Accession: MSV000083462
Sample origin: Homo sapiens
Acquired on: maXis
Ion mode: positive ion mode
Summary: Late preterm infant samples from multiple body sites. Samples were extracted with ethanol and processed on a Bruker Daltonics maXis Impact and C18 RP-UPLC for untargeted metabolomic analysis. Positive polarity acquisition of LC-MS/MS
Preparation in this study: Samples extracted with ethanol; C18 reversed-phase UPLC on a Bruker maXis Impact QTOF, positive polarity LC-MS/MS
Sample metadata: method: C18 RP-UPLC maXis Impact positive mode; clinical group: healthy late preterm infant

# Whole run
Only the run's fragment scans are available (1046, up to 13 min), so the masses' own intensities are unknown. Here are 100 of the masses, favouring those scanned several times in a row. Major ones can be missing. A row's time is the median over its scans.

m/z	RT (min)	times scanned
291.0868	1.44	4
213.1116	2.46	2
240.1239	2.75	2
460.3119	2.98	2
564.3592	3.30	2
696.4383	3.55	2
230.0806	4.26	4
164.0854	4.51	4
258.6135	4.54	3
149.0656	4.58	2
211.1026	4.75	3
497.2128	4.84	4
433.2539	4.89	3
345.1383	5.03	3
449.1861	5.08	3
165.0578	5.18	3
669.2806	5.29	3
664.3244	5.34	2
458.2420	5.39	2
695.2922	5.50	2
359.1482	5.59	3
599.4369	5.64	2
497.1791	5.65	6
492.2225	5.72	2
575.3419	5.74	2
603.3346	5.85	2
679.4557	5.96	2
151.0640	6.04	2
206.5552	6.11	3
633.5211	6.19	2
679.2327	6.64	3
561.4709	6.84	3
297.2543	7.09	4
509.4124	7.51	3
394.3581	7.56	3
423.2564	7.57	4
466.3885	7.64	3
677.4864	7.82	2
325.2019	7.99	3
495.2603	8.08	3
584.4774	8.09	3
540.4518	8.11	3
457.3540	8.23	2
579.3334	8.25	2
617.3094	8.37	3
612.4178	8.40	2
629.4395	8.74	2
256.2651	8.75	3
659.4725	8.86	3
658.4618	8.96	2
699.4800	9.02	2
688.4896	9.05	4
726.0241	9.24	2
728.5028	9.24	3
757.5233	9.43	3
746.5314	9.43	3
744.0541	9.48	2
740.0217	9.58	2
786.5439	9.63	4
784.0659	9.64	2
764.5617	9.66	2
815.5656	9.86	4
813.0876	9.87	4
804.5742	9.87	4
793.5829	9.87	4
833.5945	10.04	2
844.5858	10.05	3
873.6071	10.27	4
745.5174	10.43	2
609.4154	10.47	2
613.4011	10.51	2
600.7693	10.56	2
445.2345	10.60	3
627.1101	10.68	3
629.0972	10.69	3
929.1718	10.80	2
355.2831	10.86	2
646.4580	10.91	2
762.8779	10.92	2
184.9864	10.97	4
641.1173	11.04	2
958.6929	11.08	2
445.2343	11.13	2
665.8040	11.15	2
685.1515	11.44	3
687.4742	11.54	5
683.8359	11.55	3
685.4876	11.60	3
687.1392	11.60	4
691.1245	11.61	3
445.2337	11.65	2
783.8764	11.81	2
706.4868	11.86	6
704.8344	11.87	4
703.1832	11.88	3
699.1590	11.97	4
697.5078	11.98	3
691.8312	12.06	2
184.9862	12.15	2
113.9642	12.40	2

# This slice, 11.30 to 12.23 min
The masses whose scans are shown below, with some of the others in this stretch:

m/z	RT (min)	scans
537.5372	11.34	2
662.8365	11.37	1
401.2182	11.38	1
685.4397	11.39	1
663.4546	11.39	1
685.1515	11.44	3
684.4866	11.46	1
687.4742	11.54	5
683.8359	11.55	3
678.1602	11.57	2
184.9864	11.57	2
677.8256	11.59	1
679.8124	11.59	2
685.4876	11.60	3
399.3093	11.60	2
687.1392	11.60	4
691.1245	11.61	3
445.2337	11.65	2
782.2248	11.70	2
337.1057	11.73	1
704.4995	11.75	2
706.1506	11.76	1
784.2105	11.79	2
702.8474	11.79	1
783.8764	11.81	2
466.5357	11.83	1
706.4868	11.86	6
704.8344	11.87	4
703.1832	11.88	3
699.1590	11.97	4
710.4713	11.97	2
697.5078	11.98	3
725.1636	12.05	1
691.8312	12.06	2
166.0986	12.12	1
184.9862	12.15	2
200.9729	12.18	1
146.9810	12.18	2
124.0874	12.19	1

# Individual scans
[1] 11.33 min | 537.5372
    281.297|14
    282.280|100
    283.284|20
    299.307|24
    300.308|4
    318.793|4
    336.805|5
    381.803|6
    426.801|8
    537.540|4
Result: Tentatively N-[2-(hexadecanoylamino)ethyl]hexadecanamide, CCCCCCCCCCCCCCCC(=O)NCCNC(=O)CCCCCCCCCCCCCCC or a related isomer (C34H68N2O2, [M+H]+). Class: Fatty Acyls. This scan alone may not settle the call.
Peak assignments:
537.540: C34H69N2O2+ precursor
299.307: C18H39N2O+
282.280: C18H36NO+
281.297: C18H37N2+

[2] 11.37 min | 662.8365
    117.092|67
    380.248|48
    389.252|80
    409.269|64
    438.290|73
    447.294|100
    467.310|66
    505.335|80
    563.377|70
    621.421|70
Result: Fragments with one fitting formula: 117.092 C6H13O2+.

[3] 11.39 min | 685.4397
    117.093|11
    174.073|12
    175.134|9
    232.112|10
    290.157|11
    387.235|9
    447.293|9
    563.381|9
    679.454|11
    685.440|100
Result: Tentative composition C42H63NaO4P+. Another ion of the same compound would help confirm this.

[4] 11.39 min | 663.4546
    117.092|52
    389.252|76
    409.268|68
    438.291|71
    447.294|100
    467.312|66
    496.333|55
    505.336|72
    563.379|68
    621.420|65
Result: Ion formula C42H64O4P+; adduct and structure open. This scan alone may not settle the call.

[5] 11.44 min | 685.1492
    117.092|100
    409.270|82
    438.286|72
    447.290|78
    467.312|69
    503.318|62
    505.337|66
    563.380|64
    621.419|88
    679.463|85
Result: Fragments with one fitting formula: 117.092 C6H13O2+.

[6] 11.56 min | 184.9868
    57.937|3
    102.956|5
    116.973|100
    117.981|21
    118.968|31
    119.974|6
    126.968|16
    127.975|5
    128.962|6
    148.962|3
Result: Likely inorganic or metal-containing ion.

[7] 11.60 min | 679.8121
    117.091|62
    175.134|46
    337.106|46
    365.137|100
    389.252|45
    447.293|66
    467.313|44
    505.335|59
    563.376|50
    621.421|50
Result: Not annotated.

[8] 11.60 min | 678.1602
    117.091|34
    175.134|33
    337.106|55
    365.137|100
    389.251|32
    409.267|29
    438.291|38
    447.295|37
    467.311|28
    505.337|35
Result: No confident match or formula.

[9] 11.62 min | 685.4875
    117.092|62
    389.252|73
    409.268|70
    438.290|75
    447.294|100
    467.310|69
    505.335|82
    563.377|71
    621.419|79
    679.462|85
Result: Not annotated.

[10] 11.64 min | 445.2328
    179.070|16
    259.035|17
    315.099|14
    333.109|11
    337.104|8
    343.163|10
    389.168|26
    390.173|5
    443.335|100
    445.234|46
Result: Tentative composition C20H39NaO7P+. The call may need more than this one scan.

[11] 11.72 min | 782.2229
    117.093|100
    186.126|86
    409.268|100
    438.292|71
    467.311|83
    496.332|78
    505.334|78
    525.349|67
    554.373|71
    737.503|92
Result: No annotation.

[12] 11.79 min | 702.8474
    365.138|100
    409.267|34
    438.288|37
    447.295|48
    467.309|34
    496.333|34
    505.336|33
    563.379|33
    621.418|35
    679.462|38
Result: Unassigned.

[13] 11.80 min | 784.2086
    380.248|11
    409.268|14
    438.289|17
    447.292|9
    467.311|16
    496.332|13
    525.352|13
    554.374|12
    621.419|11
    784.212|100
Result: No annotation.

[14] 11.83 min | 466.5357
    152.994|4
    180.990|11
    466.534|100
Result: Tentative composition C32H68N+.

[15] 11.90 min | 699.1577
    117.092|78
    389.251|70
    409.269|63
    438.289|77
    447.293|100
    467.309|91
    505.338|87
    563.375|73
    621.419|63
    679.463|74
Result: Fragments with one fitting formula: 117.092 C6H13O2+.

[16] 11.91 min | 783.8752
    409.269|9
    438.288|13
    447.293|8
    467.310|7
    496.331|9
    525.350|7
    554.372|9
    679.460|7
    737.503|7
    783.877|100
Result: Not annotated.

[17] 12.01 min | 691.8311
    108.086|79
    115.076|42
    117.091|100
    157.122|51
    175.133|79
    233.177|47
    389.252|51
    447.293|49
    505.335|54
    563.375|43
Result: Fragments with one fitting formula: 115.076 C6H11O2+.

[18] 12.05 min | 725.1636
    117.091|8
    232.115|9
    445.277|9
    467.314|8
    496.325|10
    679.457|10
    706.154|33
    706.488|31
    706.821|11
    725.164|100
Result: Unassigned.

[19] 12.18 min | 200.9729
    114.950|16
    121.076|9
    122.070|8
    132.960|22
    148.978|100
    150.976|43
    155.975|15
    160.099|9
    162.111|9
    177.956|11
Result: Likely inorganic or metal-containing ion. This scan alone may not settle the call.

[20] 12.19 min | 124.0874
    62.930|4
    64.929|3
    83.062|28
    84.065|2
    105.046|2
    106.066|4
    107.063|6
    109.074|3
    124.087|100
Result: Ion formula C6H10N3+; adduct and structure open. This scan alone may not settle the call.
Peak assignments:
124.087: C6H10N3+ precursor
83.062: C4H7N2+ (C2H3N lost)

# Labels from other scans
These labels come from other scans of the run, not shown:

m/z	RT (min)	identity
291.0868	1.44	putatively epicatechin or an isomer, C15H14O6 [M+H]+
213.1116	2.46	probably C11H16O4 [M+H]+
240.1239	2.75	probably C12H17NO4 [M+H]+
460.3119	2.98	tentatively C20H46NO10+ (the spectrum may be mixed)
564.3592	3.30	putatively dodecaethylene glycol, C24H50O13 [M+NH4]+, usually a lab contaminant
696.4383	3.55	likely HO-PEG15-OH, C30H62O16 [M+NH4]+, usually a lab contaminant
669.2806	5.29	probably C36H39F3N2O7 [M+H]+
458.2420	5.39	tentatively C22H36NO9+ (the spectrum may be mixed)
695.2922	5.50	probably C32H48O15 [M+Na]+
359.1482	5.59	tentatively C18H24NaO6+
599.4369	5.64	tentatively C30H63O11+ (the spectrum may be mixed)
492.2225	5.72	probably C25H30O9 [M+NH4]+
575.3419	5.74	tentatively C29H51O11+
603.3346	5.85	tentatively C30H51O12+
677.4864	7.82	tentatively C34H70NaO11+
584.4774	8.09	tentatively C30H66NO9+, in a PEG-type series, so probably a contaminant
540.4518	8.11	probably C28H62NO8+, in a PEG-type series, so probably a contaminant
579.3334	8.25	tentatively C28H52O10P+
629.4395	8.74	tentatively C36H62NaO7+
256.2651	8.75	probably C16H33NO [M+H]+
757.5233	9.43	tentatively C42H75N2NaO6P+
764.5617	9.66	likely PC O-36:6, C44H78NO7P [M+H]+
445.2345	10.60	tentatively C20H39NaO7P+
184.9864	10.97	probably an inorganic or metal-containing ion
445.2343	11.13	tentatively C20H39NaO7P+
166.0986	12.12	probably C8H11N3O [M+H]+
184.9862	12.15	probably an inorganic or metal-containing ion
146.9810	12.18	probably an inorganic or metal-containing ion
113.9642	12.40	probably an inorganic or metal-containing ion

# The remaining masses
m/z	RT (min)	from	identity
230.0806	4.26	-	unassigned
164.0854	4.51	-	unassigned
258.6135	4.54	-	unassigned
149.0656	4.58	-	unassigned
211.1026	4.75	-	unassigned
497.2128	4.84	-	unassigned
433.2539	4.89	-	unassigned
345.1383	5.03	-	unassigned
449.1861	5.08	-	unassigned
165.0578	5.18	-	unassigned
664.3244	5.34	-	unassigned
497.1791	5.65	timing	probably [M+Na]+ of the molecule that gives 492.2225 (C25H30O9)
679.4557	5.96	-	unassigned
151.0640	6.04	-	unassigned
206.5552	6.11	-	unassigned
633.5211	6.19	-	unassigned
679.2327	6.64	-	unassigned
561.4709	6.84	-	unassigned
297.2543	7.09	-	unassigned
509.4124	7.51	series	probably an ethoxylated polymer, in a series with steps of C2H4O
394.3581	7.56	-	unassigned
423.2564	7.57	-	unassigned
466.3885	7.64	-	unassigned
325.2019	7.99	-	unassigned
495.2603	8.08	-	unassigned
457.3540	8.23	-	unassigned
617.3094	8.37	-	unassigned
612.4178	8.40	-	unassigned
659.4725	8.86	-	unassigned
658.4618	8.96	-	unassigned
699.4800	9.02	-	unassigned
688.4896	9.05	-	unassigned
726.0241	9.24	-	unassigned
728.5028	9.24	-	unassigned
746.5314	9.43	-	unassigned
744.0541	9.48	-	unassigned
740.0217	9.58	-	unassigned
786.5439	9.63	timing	probably [M+Na]+ of the molecule that gives 764.5617 (likely PC O-36:6)
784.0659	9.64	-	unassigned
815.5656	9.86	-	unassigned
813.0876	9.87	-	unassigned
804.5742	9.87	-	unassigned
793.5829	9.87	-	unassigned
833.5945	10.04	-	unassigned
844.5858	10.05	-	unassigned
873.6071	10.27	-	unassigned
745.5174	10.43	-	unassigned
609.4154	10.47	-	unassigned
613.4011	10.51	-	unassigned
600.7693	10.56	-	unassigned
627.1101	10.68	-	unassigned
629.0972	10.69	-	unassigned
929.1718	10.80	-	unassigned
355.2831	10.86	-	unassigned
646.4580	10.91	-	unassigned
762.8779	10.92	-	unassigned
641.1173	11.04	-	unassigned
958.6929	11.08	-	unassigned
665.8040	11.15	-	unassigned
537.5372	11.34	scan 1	tentatively N-[2-(hexadecanoylamino)ethyl]hexadecanamide or an isomer, C34H68N2O2 [M+H]+, usually a lab contaminant
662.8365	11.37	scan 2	unassigned
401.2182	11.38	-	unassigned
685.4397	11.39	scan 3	tentatively C42H63NaO4P+
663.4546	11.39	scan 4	probably C42H64O4P+
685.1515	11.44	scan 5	unassigned
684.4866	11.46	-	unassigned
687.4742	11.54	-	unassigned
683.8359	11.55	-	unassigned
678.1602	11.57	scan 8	unassigned
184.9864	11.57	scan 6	probably an inorganic or metal-containing ion
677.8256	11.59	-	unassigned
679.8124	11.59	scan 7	unassigned
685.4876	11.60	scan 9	unassigned
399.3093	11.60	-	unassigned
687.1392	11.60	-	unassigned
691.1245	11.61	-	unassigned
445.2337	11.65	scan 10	tentatively C20H39NaO7P+
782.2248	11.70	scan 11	unassigned
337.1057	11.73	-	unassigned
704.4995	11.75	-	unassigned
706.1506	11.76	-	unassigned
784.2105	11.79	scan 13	unassigned
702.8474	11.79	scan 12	unassigned
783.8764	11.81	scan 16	unassigned
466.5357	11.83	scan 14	tentatively C32H68N+
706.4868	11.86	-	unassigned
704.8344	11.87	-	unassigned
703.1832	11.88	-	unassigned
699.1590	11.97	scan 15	unassigned
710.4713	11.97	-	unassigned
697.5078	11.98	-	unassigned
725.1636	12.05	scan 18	unassigned
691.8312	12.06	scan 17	unassigned
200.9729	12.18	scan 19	probably an inorganic or metal-containing ion
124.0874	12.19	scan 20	probably C6H10N3+

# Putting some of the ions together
- At 5.72 min, 2 masses probably come from one molecule, C25H30O9: 492.2225 [M+NH4]+ and 497.1791 [M+Na]+.
- At 9.66 min, 2 masses probably come from one molecule, likely PC O-36:6 (C44H78NO7P): 764.5617 [M+H]+ and 786.5439 [M+Na]+.